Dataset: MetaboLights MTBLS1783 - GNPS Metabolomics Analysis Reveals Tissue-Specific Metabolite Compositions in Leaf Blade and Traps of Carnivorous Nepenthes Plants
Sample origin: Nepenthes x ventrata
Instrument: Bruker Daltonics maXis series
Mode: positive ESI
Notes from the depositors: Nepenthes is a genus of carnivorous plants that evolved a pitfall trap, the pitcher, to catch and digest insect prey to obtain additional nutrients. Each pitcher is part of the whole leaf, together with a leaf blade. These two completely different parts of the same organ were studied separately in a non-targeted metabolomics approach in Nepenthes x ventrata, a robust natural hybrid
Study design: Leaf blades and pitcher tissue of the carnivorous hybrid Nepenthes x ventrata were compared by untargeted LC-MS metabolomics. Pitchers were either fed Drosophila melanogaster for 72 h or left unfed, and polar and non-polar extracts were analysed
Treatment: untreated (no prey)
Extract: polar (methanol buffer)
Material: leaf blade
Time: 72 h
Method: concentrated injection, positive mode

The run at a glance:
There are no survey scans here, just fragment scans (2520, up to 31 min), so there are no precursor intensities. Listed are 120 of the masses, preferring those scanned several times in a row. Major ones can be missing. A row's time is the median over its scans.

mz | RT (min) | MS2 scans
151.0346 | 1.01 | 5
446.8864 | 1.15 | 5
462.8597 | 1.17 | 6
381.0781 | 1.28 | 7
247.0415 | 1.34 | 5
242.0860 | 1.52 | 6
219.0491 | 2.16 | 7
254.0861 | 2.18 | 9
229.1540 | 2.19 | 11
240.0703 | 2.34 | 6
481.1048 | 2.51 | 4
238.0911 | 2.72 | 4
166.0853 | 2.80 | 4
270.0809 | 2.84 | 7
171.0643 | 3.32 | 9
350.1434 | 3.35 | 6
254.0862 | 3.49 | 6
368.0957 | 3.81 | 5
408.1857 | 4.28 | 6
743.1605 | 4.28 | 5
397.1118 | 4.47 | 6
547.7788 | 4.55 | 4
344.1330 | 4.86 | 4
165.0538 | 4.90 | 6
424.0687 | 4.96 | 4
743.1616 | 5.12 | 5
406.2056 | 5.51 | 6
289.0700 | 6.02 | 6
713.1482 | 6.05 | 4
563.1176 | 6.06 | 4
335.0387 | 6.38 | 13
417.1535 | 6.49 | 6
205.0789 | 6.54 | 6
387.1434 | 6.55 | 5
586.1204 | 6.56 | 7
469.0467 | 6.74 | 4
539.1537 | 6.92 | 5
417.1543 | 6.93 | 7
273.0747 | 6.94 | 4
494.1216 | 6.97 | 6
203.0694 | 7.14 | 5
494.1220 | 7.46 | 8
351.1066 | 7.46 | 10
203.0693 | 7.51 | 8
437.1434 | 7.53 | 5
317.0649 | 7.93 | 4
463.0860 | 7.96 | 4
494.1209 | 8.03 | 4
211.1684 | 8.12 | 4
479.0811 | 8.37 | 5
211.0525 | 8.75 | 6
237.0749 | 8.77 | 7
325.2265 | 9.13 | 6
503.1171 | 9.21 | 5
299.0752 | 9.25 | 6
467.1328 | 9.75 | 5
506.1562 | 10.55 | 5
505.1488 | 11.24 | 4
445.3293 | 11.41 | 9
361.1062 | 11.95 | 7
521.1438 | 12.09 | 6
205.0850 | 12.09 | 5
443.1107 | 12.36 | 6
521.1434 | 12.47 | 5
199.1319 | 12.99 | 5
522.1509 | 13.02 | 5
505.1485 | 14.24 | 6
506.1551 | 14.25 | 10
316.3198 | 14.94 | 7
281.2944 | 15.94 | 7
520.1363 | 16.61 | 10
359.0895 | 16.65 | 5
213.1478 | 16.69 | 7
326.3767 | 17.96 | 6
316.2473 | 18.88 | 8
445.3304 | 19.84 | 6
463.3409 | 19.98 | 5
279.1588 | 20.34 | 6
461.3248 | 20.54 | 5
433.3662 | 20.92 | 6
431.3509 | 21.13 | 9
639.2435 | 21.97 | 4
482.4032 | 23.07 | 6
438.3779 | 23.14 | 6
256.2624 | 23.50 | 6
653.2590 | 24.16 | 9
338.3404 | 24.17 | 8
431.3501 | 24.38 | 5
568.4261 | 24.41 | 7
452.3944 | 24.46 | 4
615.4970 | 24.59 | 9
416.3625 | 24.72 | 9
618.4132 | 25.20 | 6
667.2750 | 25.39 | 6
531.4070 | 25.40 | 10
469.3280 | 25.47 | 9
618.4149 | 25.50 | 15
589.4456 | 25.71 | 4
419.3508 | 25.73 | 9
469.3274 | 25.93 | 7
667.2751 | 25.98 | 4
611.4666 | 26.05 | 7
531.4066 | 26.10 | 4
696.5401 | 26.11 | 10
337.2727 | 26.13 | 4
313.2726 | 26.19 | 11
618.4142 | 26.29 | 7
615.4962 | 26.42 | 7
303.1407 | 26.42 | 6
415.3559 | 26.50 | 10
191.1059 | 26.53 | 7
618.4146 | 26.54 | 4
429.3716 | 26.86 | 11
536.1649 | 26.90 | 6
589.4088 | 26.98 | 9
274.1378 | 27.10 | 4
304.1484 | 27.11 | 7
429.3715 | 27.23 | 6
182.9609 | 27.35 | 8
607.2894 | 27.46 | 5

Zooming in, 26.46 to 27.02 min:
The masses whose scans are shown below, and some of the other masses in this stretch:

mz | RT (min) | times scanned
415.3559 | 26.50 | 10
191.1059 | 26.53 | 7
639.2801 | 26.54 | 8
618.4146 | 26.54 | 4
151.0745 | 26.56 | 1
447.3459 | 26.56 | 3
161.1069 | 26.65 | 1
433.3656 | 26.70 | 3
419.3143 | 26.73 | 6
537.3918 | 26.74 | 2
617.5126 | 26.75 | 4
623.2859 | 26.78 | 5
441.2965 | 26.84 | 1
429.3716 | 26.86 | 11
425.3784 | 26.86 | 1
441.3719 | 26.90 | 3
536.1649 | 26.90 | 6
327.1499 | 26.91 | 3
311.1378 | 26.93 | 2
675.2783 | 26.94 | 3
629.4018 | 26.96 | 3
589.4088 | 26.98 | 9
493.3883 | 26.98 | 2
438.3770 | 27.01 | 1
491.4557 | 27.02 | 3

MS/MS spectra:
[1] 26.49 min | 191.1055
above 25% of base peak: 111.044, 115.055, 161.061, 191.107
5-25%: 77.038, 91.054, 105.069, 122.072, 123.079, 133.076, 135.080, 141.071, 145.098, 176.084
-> Likely formula C12H14O2 ([M+H]+, ion C12H15O2+).

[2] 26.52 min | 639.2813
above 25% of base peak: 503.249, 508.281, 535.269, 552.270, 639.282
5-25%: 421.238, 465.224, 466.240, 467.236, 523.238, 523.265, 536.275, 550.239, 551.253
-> Tentative composition C36H39N4O7+. This scan alone may not settle the call. Estimated probability 0.50.
Annotated peaks:
508.281: C34H38NO3+
523.238: C33H33NO5+•
551.253: C34H35N2O5+
639.282: C36H39N4O7+ precursor

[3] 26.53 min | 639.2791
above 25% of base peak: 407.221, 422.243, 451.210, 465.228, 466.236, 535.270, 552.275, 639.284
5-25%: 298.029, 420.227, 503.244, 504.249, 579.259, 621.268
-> Tentative composition C36H39N4O7+. This scan alone may not settle the call. Estimated probability 0.70.
Annotated peaks:
420.227: C25H30N3O3+
422.243: C25H32N3O3+
466.236: C31H32NO3+
552.275: C35H38NO5+
579.259: C34H35N4O5+
621.268: C36H37N4O6+
639.284: C36H39N4O7+ precursor

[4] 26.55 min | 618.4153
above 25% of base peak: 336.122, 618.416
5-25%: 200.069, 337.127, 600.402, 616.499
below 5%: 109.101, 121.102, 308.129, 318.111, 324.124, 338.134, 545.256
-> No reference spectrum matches. Tentative formulas, best first: C32H61NO8P+ 0.85. If right, neutral C32H60NO8P, [M+H]+. Under C32H61NO8P+: assigned product ions: 600.402 C32H59NO7P+, 338.134 C13H25NO7P+, 200.069 C12H10NO2+, 109.101 C8H13+. Precursor loses H2O to 600.402.

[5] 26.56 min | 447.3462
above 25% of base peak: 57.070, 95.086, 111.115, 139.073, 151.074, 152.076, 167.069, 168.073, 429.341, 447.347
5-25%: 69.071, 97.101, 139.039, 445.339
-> Tentative composition C28H47O4+.

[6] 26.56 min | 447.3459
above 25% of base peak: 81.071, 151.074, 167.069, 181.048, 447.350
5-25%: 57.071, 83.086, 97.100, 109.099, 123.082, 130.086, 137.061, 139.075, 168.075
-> Likely formula C28H46O4 ([M+H]+, ion C28H47O4+). This scan alone may not settle the call. Estimated probability 0.72.
Annotated peaks:
81.071: C6H9+
83.086: C6H11+
97.100: C7H13+
139.075: C8H11O2+
151.074: C9H11O2+
167.069: C9H11O3+
181.048: C9H9O4+
447.350: C28H47O4+ precursor
Candidates for C28H46O4 [M+H]+, with the chance of each:
Cc1c(O)cc2c(c1C(=O)O)OC(C)(CCCC(C)CCCC(C)CCCC(C)C)CC2, p=0.34
CC(=O)c1c(O)cc2c(c1O)CCC(C)(CCCC(C)CCCC(C)CCCC(C)C)O2, p=0.04
not listed, p=0.62

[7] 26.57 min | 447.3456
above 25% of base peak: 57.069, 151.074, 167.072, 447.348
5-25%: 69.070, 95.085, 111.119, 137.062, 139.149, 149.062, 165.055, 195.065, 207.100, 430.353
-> Tentative composition C28H47O4+.

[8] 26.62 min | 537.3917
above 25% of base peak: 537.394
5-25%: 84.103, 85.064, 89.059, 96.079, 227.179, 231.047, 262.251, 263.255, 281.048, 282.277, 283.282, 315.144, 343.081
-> Tentative composition C35H53O4+. This scan alone may not settle the call.

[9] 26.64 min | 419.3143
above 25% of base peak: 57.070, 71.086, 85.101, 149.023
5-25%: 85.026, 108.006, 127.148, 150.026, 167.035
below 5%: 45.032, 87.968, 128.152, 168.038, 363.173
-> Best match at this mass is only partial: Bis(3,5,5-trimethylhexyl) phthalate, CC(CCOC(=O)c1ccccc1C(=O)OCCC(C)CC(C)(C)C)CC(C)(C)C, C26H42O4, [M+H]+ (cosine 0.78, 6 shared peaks). Formula: undetermined. Small ions: 127.148 C9H19+, 85.101 C6H13+, 71.086 C5H11+, 57.070 C4H9+.

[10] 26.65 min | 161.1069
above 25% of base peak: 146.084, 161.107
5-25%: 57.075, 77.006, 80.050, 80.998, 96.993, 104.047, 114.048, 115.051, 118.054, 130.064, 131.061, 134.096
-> Likely formula C10H12N2 ([M+H]+, ion C10H13N2+). Estimated probability 0.84.
Annotated peaks:
80.050: C5H6N+
130.064: C9H8N+
131.061: C8H7N2+
134.096: C9H12N+
146.084: C9H10N2+•
161.107: C10H13N2+ precursor

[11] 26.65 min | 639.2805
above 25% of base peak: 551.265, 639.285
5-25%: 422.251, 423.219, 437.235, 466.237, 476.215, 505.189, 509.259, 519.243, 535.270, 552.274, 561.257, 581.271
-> Tentative composition C36H39N4O7+. This scan alone may not settle the call. Estimated probability 0.80.
Annotated peaks:
466.237: C31H32NO3+
476.215: C27H30N3O5+
519.243: C30H35N2O6+
551.265: C33H35N4O4+
552.274: C35H38NO5+
561.257: C32H37N2O7+
581.271: C34H37N4O5+
639.285: C36H39N4O7+ precursor

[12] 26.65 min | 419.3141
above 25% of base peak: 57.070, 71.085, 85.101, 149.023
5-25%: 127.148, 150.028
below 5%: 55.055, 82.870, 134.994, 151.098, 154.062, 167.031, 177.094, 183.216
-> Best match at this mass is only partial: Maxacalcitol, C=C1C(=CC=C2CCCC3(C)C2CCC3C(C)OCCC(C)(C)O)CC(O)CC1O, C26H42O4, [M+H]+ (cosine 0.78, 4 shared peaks). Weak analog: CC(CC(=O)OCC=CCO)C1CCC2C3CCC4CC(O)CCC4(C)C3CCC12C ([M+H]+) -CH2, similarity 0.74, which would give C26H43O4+. Tentative formulas, best first: C26H43O4+ 0.64. If right, neutral C26H42O4, [M+H]+. Under C26H43O4+: fragment formulas: 149.023 C8H5O3+, 127.148 C9H19+, 85.101 C6H13+, 71.085 C5H11+, 57.070 C4H9+.

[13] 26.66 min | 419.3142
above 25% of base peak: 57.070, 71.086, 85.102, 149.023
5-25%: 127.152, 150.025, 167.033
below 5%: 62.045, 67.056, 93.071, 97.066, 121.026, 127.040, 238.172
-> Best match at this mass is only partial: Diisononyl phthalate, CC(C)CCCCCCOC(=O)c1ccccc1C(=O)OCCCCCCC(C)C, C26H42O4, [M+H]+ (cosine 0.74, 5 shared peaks). Tentative formulas, best first: C26H43O4+ 0.79. If right, neutral C26H42O4, [M+H]+. Under C26H43O4+: fragments: 167.033 C8H7O4+, 149.023 C8H5O3+, 97.066 C6H9O+, 85.102 C6H13+, 71.086 C5H11+, 57.070 C4H9+.

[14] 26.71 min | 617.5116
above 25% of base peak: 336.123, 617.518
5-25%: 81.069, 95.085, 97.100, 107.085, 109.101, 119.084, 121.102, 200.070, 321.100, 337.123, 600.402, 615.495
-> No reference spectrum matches. Formula: undetermined. Small ions: 121.102 C9H13+, 109.101 C8H13+, 107.085 C8H11+, 97.100 C7H13+, 95.085 C7H11+.

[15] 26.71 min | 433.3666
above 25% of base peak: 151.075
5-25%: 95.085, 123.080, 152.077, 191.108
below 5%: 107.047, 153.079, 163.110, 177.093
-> Likely formula C28H48O3 ([M+H]+, ion C28H49O3+). This scan alone may not settle the call. Estimated probability 0.73.
Annotated peaks:
95.085: C7H11+
123.080: C8H11O+
151.075: C9H11O2+
191.108: C12H15O2+
Candidates for C28H48O3 [M+H]+, with the chance of each:
13'-Hydroxy-gamma-tocopherol, Cc1c(O)cc2c(c1C)OC(C)(CCCC(C)CCCC(C)CCCC(C)CO)CC2, p=0.11
not listed, p=0.89

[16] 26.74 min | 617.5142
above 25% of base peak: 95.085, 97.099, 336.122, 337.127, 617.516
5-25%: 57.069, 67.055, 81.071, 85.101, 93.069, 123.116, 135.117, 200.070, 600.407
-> Tentative composition C39H69O5+. This scan alone may not settle the call.

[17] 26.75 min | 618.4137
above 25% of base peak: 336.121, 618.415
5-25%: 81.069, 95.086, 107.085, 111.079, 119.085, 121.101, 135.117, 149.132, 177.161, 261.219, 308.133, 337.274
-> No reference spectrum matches. Formula: undetermined. Small ions: 149.132 C11H17+, 135.117 C10H15+, 121.101 C9H13+, 119.085 C9H11+, 107.085 C8H11+, 95.086 C7H11+, 81.069 C6H9+.

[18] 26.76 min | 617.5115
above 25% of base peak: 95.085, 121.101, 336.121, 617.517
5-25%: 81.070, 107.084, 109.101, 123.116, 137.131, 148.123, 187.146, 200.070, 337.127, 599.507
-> Tentative composition C39H69O5+.

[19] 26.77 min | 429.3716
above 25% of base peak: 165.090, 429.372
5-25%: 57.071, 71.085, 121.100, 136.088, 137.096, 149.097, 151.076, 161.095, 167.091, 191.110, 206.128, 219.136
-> Tentative composition C29H49O2+. Estimated probability 0.84.
Annotated peaks:
57.071: C4H9+
71.085: C5H11+
121.100: C9H13+
136.088: C9H12O+•
137.096: C9H13O+
151.076: C9H11O2+
161.095: C11H13O+
165.090: C10H13O2+
206.128: C13H18O2+•
219.136: C14H19O2+
429.372: C29H49O2+ precursor
Candidates for C29H48O2 [M+H]+, with the chance of each:
C=C(C)CCCC(C)CCCC(C)CCCC1(C)CCc2c(C)c(O)c(C)c(C)c2O1, p=0.25
Cc1c(C)c2c(c(C)c1O)CCC(C)(CCCC(C)CCCC(C)CCC1CC1C)O2, p=0.05
not listed, p=0.70

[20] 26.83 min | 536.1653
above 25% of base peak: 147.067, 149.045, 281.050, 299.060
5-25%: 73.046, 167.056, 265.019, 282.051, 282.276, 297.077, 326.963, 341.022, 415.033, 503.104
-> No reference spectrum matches. Formula: undetermined.

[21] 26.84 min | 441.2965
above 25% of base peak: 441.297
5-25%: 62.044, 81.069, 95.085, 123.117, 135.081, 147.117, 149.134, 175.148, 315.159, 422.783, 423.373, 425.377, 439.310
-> Tentative composition C26H42NaO4+. This scan alone may not settle the call.

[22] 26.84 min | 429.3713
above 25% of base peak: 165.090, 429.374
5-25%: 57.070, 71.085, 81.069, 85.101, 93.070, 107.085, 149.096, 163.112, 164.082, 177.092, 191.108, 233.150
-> Tentative composition C29H49O2+. Estimated probability 0.90. Likely class: Prenol lipids.
Annotated peaks:
57.070: C4H9+
71.085: C5H11+
81.069: C6H9+
85.101: C6H13+
93.070: C7H9+
107.085: C8H11+
149.096: C10H13O+
163.112: C11H15O+
165.090: C10H13O2+
429.374: C29H49O2+ precursor
Candidates, with the chance of each:
Cc1c(C)c2c(c(C)c1O)C=CC(C)(CCCC(C)CCCC(C)CCCC(C)C)O2 as [M+H]+, p=0.17
Tocopherylquinone, CC1=C(C)C(=O)C(CCC(C)(O)CCCC(C)CCCC(C)CCCC(C)C)=C(C)C1=O as [M+H-H2O]+, p=0.05
not listed, p=0.78

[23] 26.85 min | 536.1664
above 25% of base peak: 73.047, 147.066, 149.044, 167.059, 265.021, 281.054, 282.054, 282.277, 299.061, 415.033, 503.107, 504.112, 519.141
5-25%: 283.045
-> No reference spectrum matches. Formula: undetermined. Precursor loses NH3 to 519.141.

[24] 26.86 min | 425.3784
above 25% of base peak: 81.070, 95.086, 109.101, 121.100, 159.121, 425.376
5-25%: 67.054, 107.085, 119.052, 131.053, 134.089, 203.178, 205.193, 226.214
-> Tentative composition C30H49O+.

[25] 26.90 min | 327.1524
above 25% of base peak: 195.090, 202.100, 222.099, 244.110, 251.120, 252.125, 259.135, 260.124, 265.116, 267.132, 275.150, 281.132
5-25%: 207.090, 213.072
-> Likely formula C19H22N2OS ([M+H]+, ion C19H23N2OS+). This scan alone may not settle the call. Estimated probability 0.70.
Annotated peaks:
195.090: C13H11N2+
207.090: C14H11N2+
213.072: C14H13S+
244.110: C18H14N+
251.120: C13H19N2OS+
259.135: C19H17N+•
260.124: C16H20OS+•

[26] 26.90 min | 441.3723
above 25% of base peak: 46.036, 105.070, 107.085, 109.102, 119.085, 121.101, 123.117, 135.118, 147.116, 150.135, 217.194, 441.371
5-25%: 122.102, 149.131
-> Ion formula C30H49O2+; adduct and structure open.

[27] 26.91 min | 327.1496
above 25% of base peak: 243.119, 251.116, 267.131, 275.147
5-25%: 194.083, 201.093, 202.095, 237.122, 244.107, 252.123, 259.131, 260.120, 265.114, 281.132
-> Likely calcium adduct ion: CaC13H27N4OS+. Estimated probability 0.53.

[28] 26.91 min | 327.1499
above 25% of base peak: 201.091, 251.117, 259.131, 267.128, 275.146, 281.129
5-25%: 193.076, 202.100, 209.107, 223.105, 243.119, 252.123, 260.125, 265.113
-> Likely calcium adduct ion: CaC13H27N4OS+. Estimated probability 0.53.

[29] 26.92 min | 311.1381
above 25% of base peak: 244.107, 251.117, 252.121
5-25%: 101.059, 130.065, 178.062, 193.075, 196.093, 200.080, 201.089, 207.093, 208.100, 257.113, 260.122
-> Likely formula C18H18N2O3 ([M+H]+, ion C18H19N2O3+). Estimated probability 0.89.
Annotated peaks:
101.059: C5H9O2+
130.065: C9H8N+
178.062: C10H10O3+•
193.075: C13H9N2+
207.093: C14H11N2+
208.100: C14H12N2+•
244.107: C15H16O3+•
251.117: C16H15N2O+
Candidates for C18H18N2O3 [M+H]+, with the chance of each:
Orantinib, Cc1[nH]c(C=C2C(O)=Nc3ccccc32)c(C)c1CCC(=O)O, p=0.10
not listed, p=0.90

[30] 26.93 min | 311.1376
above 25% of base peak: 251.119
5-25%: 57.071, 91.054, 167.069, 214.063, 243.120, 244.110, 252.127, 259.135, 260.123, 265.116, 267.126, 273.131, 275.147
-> [M+H]+ of C18H18N2O3; a weak lead is Orantinib, Cc1[nH]c(C=C2C(O)=Nc3ccccc32)c(C)c1CCC(=O)O or something close to it. Estimated probability 0.58.
Annotated peaks:
57.071: C4H9+
91.054: C7H7+
167.069: C9H11O3+
251.119: C16H15N2O+
267.126: C17H17NO2+•
Candidates for C18H18N2O3 [M+H]+, with the chance of each:
Orantinib, Cc1[nH]c(C=C2C(O)=Nc3ccccc32)c(C)c1CCC(=O)O, p=0.45
not listed, p=0.55

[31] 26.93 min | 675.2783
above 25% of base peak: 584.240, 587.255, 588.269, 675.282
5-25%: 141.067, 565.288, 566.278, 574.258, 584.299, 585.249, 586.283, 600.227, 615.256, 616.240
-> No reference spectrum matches. Formula: undetermined. Precursor loses C2H4O2 to 615.256.

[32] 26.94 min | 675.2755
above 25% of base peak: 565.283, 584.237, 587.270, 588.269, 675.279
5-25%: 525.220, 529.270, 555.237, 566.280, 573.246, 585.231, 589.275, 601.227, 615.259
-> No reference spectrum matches. Formula: undetermined. Precursor loses C2H4O2 to 615.259.

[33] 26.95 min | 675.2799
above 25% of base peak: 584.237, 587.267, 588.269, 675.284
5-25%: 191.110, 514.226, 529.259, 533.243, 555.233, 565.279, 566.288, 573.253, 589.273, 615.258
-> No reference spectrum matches. Formula: undetermined. Precursor loses C2H4O2 to 615.258.

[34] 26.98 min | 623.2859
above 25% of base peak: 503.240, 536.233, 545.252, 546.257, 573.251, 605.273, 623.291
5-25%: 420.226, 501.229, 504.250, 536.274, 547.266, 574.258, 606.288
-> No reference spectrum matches. Tentative formulas, best first: C41H39N2O4+ 0.11. Precursor loses H2O to 605.273.

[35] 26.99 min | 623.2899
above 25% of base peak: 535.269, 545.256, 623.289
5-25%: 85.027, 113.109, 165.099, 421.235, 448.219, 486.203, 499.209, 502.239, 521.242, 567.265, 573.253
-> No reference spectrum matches. Tentative formulas, best first: C41H39N2O4+ 0.33.

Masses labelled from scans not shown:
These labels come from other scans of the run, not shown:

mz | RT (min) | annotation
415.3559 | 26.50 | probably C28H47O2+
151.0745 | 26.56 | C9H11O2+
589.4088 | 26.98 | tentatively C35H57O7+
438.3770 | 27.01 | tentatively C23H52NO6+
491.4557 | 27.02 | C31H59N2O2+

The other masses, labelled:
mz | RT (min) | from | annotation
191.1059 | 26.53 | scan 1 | probably C12H14O2 [M+H]+
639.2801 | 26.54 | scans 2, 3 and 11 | tentatively C36H39N4O7+
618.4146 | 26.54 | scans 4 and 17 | unknown
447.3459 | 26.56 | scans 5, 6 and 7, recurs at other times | probably C28H46O4 [M+H]+ (perhaps background, or a peak's tail)
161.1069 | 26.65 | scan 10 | probably C10H12N2 [M+H]+
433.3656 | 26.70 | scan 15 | probably C28H48O3 [M+H]+
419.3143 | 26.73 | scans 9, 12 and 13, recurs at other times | unknown (perhaps background, or a peak's tail)
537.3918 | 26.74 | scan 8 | tentatively C35H53O4+
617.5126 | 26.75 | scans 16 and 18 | tentatively C39H69O5+
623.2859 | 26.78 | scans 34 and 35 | unknown
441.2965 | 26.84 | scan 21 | tentatively C26H42NaO4+
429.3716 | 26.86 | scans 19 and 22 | tentatively C29H49O2+
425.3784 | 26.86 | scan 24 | tentatively C30H49O+
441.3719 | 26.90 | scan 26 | probably C30H49O2+
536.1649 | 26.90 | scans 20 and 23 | unknown
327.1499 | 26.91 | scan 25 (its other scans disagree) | probably C19H22N2OS [M+H]+
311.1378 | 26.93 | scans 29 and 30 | tentatively Orantinib or an isomer, C18H18N2O3 [M+H]+
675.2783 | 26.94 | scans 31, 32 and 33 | unknown
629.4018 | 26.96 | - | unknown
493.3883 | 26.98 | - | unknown